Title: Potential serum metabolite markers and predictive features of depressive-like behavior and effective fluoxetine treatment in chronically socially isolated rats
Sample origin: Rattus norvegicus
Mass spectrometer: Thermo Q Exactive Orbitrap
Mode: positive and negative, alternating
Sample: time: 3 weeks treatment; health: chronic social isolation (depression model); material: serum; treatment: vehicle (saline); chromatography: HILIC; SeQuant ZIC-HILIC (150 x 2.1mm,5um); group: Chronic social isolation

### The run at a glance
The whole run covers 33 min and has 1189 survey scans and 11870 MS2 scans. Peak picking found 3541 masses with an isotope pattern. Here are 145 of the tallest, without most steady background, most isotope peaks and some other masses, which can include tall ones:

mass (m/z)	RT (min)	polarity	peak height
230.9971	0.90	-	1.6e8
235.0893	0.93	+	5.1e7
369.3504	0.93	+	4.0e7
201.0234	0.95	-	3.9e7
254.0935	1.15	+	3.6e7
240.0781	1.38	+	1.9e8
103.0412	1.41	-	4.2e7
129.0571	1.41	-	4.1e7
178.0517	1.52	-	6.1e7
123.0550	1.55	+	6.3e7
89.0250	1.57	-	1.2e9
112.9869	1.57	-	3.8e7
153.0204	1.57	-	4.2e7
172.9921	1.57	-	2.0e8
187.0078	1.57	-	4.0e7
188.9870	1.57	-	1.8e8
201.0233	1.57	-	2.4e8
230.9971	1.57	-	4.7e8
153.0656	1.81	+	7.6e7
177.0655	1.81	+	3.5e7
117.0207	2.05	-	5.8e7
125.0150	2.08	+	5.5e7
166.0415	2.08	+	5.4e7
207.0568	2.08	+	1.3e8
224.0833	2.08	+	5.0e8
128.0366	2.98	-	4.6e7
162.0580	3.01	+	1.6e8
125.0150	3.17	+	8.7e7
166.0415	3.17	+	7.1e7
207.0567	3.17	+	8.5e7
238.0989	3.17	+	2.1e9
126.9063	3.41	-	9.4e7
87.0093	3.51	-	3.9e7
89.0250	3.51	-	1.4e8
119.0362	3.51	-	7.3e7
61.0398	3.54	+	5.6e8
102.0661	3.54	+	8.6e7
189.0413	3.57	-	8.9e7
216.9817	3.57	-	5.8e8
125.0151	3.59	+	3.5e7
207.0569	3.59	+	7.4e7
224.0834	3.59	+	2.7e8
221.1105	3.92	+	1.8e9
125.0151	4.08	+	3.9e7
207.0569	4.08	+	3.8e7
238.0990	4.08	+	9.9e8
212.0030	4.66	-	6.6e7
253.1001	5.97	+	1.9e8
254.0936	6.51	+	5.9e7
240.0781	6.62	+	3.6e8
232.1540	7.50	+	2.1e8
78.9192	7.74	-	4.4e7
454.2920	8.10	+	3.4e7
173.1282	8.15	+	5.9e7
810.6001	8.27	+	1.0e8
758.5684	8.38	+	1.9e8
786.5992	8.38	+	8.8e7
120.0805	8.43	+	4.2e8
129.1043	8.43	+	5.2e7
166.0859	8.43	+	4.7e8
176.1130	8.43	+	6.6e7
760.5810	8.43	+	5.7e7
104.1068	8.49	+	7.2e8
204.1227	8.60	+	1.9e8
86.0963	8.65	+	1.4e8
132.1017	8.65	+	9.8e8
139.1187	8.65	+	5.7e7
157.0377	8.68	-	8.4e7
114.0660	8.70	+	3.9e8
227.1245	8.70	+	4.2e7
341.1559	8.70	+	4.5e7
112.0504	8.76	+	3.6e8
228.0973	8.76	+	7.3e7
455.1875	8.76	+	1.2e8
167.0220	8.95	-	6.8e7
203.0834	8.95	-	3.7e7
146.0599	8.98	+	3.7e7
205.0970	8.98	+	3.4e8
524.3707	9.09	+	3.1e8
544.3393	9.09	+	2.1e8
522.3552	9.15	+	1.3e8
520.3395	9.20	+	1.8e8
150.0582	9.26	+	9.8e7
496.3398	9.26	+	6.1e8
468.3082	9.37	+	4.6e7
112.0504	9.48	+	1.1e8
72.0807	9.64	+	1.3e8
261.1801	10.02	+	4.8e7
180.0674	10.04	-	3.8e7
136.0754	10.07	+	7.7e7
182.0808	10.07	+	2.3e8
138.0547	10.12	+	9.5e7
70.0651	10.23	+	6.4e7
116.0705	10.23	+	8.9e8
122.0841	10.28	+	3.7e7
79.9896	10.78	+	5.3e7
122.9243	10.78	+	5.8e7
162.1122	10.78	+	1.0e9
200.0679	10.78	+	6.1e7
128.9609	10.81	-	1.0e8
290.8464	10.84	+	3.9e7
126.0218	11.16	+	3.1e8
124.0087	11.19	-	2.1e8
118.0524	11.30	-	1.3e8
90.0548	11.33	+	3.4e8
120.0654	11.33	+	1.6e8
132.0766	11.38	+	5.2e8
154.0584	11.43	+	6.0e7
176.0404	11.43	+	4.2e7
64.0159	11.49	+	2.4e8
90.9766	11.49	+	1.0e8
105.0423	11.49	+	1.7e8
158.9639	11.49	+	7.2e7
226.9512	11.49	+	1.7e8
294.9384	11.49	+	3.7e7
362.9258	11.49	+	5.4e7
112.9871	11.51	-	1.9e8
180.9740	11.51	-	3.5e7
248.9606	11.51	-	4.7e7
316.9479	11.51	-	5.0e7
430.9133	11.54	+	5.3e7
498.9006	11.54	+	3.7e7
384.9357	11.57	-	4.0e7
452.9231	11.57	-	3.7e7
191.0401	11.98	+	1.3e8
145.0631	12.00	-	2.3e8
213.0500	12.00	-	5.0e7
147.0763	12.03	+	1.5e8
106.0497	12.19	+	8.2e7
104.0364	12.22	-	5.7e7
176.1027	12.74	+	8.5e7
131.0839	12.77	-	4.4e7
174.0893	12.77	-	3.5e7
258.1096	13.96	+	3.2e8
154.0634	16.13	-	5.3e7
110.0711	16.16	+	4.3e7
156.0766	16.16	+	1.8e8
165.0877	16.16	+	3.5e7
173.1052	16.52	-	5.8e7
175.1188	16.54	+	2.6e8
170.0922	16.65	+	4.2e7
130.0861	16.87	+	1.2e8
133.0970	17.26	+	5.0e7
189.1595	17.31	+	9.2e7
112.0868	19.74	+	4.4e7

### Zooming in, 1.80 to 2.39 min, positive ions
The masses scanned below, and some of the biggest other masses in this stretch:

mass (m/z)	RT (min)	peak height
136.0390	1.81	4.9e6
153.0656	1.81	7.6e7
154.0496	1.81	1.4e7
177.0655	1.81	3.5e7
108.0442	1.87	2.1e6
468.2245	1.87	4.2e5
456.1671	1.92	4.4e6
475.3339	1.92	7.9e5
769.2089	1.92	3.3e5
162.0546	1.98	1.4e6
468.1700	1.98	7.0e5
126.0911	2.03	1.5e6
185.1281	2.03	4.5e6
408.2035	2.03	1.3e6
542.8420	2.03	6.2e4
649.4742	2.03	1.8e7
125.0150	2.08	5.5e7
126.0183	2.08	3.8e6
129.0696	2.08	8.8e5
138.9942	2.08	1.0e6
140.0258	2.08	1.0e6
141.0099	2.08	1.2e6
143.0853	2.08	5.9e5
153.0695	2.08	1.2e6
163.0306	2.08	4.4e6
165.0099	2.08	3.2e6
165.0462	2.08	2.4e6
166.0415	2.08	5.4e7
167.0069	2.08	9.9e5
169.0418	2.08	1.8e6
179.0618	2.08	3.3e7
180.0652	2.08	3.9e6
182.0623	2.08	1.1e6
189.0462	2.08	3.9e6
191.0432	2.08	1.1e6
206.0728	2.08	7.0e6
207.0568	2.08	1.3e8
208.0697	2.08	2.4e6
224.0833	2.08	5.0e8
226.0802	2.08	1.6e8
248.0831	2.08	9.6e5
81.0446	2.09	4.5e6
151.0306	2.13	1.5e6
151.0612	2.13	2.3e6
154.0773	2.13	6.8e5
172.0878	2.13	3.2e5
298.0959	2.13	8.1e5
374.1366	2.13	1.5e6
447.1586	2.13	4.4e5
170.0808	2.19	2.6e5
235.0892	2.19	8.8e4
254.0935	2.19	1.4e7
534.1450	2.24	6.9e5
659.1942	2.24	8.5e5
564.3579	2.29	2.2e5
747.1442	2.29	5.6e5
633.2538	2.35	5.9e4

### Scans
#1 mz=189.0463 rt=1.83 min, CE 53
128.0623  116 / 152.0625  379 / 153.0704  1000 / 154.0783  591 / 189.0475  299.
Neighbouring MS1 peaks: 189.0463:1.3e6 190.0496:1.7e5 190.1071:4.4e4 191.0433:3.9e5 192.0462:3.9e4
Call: Composition C12H10Cl+; not identified further.
Annotated peaks: 128.0623: C10H8+• | 153.0704: C12H9+ loss of HCl | 154.0783: C12H10+• | 189.0475: precursor
Candidates, with the chance of each: 1-(8-chloronaphthalen-1-yl)ethanol, CC(O)c1cccc2cccc(Cl)c12 as [M+H-H2O]+, p=0.14 | Clc1ccc(-c2ccccc2)cc1 as [M+H]+, p=0.05 | something else, p=0.81

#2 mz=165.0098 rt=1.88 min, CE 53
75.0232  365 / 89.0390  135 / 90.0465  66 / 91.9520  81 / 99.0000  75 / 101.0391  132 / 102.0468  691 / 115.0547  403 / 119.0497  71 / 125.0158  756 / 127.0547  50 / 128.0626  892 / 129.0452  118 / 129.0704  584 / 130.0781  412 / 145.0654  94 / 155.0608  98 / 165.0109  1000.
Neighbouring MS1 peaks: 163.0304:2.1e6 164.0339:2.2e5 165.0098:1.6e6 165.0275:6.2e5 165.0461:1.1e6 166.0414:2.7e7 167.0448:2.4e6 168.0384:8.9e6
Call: Ion formula probably C9H6ClO+. This spectrum alone may not be enough to confirm it. The spectrum may be mixed.

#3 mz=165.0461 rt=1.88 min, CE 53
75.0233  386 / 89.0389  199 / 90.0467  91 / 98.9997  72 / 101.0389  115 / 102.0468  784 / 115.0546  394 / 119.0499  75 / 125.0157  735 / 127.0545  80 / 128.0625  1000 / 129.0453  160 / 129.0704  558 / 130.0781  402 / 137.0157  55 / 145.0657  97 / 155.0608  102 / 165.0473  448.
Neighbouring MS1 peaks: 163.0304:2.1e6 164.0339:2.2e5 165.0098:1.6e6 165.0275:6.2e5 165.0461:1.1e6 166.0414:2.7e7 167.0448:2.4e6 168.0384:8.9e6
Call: Precursor loses HCl to 129.0704. The spectrum may be mixed.

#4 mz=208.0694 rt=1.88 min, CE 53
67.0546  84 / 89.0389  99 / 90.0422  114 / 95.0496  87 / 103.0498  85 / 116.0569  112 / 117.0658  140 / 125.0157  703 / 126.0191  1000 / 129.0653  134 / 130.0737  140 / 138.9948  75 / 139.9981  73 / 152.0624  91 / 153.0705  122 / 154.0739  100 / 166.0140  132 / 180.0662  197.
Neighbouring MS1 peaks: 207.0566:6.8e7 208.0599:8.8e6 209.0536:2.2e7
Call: No confident match or formula. The spectrum may be mixed.

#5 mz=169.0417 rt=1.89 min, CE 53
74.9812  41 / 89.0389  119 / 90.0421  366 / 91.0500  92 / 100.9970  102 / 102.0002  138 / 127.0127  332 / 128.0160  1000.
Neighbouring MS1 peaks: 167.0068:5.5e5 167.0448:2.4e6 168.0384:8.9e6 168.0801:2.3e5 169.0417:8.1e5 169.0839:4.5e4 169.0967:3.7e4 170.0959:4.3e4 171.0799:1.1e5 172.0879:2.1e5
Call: Ion formula probably C9H10ClO+. This ion alone may not settle the call. Much of the strong signal is not assigned to this ion.

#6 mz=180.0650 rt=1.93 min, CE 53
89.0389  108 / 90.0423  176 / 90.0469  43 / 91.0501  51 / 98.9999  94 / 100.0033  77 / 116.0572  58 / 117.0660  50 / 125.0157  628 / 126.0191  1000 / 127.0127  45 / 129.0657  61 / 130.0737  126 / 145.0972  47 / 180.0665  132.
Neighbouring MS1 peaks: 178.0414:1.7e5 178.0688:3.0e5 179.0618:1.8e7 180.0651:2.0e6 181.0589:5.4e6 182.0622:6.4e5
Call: Composition C11H12Cl+; not identified further. The selected precursor is its M+1 isotope peak.

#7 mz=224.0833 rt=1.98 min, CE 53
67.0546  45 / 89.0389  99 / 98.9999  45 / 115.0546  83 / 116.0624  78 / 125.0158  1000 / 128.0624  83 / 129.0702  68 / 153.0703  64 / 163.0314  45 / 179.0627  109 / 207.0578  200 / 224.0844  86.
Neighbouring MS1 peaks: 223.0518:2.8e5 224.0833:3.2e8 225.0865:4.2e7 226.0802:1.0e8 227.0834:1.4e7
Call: [M+H]+ of C12H14ClNO. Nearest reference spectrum Norketamine, NC1(c2ccccc2Cl)CCCCC1=O; the fit is partial, so an isomer is as likely. Compound class: Benzene and substituted derivatives.
Annotated peaks: 67.0546: C5H7+ | 115.0546: C9H7+ | 125.0158: C7H6Cl+ loss of C5H9NO | 129.0702: C10H9+ loss of C2H6ClNO | 163.0314: C10H8Cl+ loss of C2H7NO | 179.0627: C11H12Cl+ loss of CH3NO | 207.0578: C12H12ClO+ loss of NH3 | 224.0844: precursor

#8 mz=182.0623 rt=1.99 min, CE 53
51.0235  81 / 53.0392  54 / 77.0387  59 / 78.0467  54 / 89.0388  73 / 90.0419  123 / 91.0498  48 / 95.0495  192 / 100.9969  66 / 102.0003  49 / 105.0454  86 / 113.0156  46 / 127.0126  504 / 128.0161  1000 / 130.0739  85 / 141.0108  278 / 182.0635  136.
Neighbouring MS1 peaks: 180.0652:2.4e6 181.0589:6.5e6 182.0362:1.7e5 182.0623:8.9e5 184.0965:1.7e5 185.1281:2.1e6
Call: No confident match or formula.

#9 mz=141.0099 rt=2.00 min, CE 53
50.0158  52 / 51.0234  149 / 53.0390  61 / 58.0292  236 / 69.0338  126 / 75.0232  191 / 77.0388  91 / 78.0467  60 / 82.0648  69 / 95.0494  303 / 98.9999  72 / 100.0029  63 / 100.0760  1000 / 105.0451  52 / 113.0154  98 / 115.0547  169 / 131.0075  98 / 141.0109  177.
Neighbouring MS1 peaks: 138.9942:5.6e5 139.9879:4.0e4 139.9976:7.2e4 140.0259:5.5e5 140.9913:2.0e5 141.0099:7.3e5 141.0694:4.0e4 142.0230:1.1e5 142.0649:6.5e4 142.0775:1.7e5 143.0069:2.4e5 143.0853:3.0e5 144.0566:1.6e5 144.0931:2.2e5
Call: Ion formula probably C7H6ClO+. This spectrum alone may not be enough to confirm it. Much of the strong signal is not assigned to this ion.

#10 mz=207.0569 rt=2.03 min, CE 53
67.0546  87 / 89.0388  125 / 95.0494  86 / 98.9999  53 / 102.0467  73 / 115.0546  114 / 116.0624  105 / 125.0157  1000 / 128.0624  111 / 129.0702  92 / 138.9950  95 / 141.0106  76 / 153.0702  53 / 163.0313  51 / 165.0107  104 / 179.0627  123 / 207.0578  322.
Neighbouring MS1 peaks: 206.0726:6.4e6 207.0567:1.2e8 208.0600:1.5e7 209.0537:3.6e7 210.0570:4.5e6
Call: Elutes with scan 7, and together they fit one molecule, C12H14ClNO, as [M+H]+ there and [M+H-NH3]+ here. That would make the ion C12H12ClO+.
Annotated peaks: 67.0546: C5H7+ | 89.0388: C7H5+ | 95.0494: C6H7O+ | 98.9999: C5H4Cl+ | 115.0546: C9H7+ loss of C3H5ClO | 116.0624: C9H8+• | 125.0157: C7H6Cl+ loss of C5H6O | 128.0624: C10H8+• | 129.0702: C10H9+ loss of C2H3ClO | 138.9950: C7H4ClO+ loss of C5H8 | 141.0106: C7H6ClO+ loss of C5H6 | 153.0702: C12H9+ | 163.0313: C10H8Cl+ loss of C2H4O | 165.0107: C9H6ClO+ loss of C3H6 | 179.0627: C11H12Cl+ loss of CO | 207.0578: precursor

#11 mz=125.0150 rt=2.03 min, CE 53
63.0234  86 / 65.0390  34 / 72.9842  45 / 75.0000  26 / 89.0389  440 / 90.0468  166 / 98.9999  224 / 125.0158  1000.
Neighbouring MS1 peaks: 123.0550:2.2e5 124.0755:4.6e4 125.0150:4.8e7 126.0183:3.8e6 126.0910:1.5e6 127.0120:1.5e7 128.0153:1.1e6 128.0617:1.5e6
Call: Appears at about the same time as scan 7, whose fragments include this mass, so it may be a piece broken off in the ion source. From this scan alone: Composition C7H6Cl+; not identified further.
Annotated peaks: 63.0234: C5H3+ loss of C2H3Cl | 65.0390: C5H5+ loss of C2HCl | 72.9842: C3H2Cl+ loss of C4H4 | 75.0000: C3H4Cl+ loss of C4H2 | 89.0389: C7H5+ loss of HCl | 90.0468: C7H6+• | 98.9999: C5H4Cl+ loss of C2H2 | 125.0158: precursor

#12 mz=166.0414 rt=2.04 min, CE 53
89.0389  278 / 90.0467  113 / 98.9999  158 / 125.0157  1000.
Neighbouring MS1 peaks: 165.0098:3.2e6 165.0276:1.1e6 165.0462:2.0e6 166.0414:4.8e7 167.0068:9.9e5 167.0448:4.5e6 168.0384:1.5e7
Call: Composition C9H9ClN+; not identified further. Likely class: Benzene and substituted derivatives.
Annotated peaks: 89.0389: C7H5+ loss of C2H4ClN | 90.0467: C7H6+• | 98.9999: C5H4Cl+ loss of C4H5N | 125.0157: C7H6Cl+ loss of C2H3N

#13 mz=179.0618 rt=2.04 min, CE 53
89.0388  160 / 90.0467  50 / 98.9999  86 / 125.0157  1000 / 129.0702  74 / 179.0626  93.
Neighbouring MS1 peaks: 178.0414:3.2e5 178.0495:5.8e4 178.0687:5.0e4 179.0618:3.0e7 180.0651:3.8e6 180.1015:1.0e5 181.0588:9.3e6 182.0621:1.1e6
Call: Composition C11H12Cl+; not identified further. May be an in-source fragment.
Annotated peaks: 89.0388: C7H5+ loss of C4H7Cl | 98.9999: C5H4Cl+ loss of C6H8 | 125.0157: C7H6Cl+ loss of C4H6 | 129.0702: C10H9+ loss of CH3Cl | 179.0626: precursor

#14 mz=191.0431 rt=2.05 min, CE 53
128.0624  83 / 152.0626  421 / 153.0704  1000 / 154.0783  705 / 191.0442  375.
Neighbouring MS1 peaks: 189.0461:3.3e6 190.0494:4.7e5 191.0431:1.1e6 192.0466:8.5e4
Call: Composition C12H10Cl+; not identified further. The selected precursor is its M+2 isotope peak.

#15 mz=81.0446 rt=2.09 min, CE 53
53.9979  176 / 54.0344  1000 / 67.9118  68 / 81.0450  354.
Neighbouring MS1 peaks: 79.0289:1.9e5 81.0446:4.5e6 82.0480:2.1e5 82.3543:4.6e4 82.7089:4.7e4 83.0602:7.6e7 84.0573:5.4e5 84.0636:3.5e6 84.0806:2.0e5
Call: C4H5N2+; most likely C4H4N2 as [M+H]+. No structure assigned.
Annotated peaks: 54.0344: C3H4N+ loss of HCN | 81.0450: precursor

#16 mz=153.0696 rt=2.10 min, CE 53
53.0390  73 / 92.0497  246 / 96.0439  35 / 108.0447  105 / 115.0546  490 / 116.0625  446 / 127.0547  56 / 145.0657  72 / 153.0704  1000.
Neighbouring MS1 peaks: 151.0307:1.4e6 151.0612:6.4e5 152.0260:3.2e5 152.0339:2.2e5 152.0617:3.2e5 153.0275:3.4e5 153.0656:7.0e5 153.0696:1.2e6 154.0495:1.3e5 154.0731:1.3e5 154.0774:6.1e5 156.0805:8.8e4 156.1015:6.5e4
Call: Ion formula probably C12H9+.

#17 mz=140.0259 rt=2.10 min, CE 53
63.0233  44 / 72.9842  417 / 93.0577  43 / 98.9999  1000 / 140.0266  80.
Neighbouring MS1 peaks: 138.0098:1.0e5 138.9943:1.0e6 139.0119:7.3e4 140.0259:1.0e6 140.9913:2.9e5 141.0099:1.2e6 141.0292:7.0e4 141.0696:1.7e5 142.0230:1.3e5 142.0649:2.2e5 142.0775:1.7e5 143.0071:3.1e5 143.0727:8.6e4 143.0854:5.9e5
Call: Ion formula probably C7H7ClN+.
Annotated peaks: 63.0233: C5H3+ loss of C2H4ClN | 72.9842: C3H2Cl+ loss of C4H5N | 98.9999: C5H4Cl+ loss of C2H3N | 140.0266: precursor

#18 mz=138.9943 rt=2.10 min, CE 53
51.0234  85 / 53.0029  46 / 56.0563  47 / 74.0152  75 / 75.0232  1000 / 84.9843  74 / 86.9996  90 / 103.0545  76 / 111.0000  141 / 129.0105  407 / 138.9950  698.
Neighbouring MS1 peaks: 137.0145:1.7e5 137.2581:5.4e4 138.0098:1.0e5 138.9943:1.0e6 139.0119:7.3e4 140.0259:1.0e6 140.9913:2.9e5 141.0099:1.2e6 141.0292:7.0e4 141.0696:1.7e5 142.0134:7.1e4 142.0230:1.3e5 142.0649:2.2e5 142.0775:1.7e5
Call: Ion formula probably C7H4ClO+.
Annotated peaks: 51.0234: C4H3+ loss of C3HClO | 53.0029: C3HO+ loss of C4H3Cl | 84.9843: C4H2Cl+ loss of C3H2O | 111.0000: C6H4Cl+ loss of CO | 138.9950: precursor

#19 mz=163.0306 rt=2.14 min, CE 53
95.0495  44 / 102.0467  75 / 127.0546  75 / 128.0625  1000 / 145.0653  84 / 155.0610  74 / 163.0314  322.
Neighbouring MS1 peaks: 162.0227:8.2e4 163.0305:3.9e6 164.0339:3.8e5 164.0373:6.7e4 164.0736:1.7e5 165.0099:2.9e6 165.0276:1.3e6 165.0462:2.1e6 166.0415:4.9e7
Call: C10H8Cl+; most likely C10H7Cl as [M+H]+. No structure assigned.
Annotated peaks: 127.0546: C10H7+ loss of HCl | 128.0625: C10H8+• | 163.0314: precursor

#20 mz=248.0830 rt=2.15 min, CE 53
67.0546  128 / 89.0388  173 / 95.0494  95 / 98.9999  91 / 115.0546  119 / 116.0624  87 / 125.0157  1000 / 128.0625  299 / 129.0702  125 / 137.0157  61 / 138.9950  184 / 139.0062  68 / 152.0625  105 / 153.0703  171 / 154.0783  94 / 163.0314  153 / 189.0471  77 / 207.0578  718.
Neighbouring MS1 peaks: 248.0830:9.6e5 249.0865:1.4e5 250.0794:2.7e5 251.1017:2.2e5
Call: Composition C14H15ClNO+; not identified further. This ion alone may not settle the call.
Annotated peaks: 67.0546: C5H7+ | 89.0388: C7H5+ | 95.0494: C6H7O+ | 98.9999: C5H4Cl+ | 115.0546: C9H7+ | 125.0157: C7H6Cl+ | 128.0625: C10H8+• | 129.0702: C10H9+ | 137.0157: C8H6Cl+ | 138.9950: C7H4ClO+ | 152.0625: C12H8+• | 153.0703: C12H9+ loss of C2H6ClNO | 163.0314: C10H8Cl+ loss of C4H7NO | 189.0471: C12H10Cl+ loss of C2H5NO | 207.0578: C12H12ClO+ loss of C2H3N

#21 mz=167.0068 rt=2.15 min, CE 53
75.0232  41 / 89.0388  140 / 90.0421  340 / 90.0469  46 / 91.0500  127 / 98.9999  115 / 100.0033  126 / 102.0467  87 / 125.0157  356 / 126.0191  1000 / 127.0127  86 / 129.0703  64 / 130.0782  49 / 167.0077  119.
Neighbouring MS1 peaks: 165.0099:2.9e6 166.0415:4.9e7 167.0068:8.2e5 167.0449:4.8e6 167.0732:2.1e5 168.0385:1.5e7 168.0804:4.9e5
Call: Unknown. The spectrum may be mixed.

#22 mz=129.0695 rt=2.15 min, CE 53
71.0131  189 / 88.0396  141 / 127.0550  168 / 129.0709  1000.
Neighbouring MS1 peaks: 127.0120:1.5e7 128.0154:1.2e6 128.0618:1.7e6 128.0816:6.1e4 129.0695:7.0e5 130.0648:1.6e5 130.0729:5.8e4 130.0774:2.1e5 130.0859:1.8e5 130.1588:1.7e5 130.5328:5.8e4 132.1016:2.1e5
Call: Appears at about the same time as scan 20, which has this ion among its fragments, so it may be a piece broken off in the ion source. From this scan alone: Ion formula probably C10H9+.

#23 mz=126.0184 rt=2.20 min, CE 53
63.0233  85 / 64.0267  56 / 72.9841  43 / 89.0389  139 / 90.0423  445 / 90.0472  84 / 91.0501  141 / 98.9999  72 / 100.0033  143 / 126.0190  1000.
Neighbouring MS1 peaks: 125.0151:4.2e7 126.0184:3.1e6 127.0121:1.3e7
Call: Composition C7H6Cl+; not identified further. The selected precursor is its M+1 isotope peak.

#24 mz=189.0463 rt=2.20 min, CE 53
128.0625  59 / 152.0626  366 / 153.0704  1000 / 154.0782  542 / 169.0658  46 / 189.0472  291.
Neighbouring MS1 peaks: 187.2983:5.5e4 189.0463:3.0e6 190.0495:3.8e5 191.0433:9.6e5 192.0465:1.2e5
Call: Composition C12H10Cl+; not identified further.
Annotated peaks: 153.0704: C12H9+ loss of HCl | 154.0782: C12H10+• | 189.0472: precursor

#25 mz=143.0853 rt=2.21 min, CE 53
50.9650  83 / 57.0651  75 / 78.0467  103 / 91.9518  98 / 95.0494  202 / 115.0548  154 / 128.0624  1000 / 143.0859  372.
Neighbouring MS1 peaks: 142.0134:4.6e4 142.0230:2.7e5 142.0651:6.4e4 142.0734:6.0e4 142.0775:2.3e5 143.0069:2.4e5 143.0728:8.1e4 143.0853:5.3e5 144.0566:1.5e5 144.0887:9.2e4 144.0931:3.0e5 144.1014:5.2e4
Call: Composition C11H11+; not identified further.
Annotated peaks: 78.0467: C6H6+• | 115.0548: C9H7+ loss of C2H4 | 128.0624: C10H8+• | 143.0859: precursor

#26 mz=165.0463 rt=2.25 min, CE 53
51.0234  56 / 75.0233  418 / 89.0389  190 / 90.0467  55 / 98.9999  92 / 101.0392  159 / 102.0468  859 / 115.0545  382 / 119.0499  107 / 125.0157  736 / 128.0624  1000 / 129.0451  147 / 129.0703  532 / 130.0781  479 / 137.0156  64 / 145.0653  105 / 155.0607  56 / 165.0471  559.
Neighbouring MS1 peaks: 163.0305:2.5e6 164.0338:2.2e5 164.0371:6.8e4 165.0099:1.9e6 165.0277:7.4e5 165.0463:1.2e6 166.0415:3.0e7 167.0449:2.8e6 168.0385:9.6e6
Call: Composition C10H10Cl+; not identified further. The spectrum may be mixed.
Annotated peaks: 51.0234: C4H3+ | 89.0389: C7H5+ loss of C3H5Cl | 98.9999: C5H4Cl+ loss of C5H6 | 101.0392: C8H5+ loss of C2H5Cl | 102.0468: C8H6+• | 115.0545: C9H7+ loss of CH3Cl | 125.0157: C7H6Cl+ loss of C3H4 | 129.0703: C10H9+ loss of HCl | 130.0781: C10H10+• | 137.0156: C8H6Cl+ loss of C2H4 | 165.0471: precursor
Candidates for C10H11ClO [M+H-H2O]+, with the chance of each: 1-(4-chlorophenyl)cyclobutan-1-ol, OC1(c2ccc(Cl)cc2)CCC1, p=0.15 | 1-(2-chlorophenyl)cyclobutan-1-ol, OC1(c2ccccc2Cl)CCC1, p=0.05 | something else, p=0.80

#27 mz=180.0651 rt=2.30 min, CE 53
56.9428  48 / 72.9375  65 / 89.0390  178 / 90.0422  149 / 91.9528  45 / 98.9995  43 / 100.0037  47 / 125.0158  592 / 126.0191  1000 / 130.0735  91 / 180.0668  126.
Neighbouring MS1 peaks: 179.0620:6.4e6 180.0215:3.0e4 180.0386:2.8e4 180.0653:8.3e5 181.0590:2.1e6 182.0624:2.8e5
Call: Composition C11H12Cl+; not identified further. The selected precursor is its M+1 isotope peak.

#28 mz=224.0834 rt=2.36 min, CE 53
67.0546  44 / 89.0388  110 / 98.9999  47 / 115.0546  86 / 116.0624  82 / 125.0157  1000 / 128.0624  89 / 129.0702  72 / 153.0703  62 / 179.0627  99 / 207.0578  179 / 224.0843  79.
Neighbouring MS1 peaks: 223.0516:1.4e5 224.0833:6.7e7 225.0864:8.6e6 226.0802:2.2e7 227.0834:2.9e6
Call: [M+H]+ of C12H14ClNO. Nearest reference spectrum Norketamine, NC1(c2ccccc2Cl)CCCCC1=O; the fit is partial, so an isomer is as likely.
Annotated peaks: 67.0546: C5H7+ | 115.0546: C9H7+ | 125.0157: C7H6Cl+ loss of C5H9NO | 129.0702: C10H9+ loss of C2H6ClNO | 179.0627: C11H12Cl+ loss of CH3NO | 207.0578: C12H12ClO+ loss of NH3 | 224.0843: precursor

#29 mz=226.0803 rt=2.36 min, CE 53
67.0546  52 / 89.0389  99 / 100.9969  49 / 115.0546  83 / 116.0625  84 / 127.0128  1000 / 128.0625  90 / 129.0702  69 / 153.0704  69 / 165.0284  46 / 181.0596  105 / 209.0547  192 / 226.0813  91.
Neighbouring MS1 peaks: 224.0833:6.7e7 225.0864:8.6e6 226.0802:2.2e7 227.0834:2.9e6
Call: Composition C12H15ClNO+; not identified further. The selected precursor is its M+2 isotope peak.

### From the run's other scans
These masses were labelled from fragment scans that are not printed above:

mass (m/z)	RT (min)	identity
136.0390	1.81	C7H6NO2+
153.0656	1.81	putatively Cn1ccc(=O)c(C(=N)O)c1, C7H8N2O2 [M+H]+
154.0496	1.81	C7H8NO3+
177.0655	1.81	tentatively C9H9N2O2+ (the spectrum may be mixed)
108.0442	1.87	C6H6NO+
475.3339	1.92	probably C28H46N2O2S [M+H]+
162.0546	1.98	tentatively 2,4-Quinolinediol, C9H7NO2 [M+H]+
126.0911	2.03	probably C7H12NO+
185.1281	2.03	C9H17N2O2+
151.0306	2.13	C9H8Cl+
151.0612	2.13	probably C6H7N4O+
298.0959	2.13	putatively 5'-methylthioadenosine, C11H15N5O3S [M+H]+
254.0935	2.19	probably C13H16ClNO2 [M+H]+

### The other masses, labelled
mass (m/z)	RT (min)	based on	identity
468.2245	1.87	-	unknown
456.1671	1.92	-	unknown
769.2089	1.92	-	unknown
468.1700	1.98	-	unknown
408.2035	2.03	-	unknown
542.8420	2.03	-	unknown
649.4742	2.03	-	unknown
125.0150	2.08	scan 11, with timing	C7H6Cl+, probably an in-source fragment of the molecule that gives 224.0833 (tentatively Norketamine or an isomer)
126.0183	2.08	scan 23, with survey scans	probably an isotope peak of 125.0150
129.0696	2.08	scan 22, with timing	C10H9+, probably an in-source fragment of the molecule that gives 248.0831 (C14H15ClNO+)
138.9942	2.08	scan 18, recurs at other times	tentatively C7H4ClO+ (perhaps background, or a peak's tail)
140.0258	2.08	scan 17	tentatively C7H7ClN+
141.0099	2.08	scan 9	tentatively C7H6ClO+ (the spectrum may be mixed)
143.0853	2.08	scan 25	C11H11+
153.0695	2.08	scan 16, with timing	C12H9+, probably an in-source fragment of the molecule that gives 248.0831 (C14H15ClNO+)
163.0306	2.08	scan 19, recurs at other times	probably C10H7Cl [M+H]+ (perhaps background, or a peak's tail)
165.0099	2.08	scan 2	tentatively C9H6ClO+ (the spectrum may be mixed)
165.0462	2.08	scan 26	C10H10Cl+ (the spectrum may be mixed)
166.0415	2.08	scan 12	C9H9ClN+
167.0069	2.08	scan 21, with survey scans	probably an isotope peak of 165.0099
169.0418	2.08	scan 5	tentatively C9H10ClO+ (the spectrum may be mixed)
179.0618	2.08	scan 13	C11H12Cl+
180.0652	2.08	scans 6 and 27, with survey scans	probably an isotope peak of 179.0618
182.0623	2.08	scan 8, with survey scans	probably an isotope peak of 179.0618
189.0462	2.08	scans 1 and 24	C12H10Cl+
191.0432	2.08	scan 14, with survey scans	probably an isotope peak of 189.0462
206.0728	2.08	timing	probably [M+H-H2O]+ of the molecule that gives 224.0833 (tentatively Norketamine or an isomer)
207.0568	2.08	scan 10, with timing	probably [M+H-NH3]+ of the molecule that gives 224.0833 (tentatively Norketamine or an isomer)
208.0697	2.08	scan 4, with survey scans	probably an isotope peak of 206.0728
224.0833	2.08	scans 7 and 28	tentatively Norketamine or an isomer, C12H14ClNO [M+H]+
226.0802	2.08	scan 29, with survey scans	probably an isotope peak of 224.0833
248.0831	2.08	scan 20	probably C14H15ClNO+
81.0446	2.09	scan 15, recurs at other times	probably C4H4N2 [M+H]+ (perhaps background, or a peak's tail)
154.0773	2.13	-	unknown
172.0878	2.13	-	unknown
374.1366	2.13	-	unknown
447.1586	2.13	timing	probably [2M+H]+ of the molecule that gives 224.0833 (tentatively Norketamine or an isomer)
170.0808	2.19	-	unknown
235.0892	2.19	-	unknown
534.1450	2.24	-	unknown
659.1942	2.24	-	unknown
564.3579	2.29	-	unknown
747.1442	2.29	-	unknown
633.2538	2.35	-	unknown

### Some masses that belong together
- At 2.08 min, 5 masses probably come from one molecule, tentatively Norketamine or an isomer (C12H14ClNO): 224.0833 [M+H]+, 206.0728 [M+H-H2O]+, 447.1586 [2M+H]+, 207.0568 [M+H-NH3]+ and 125.0150 fragment.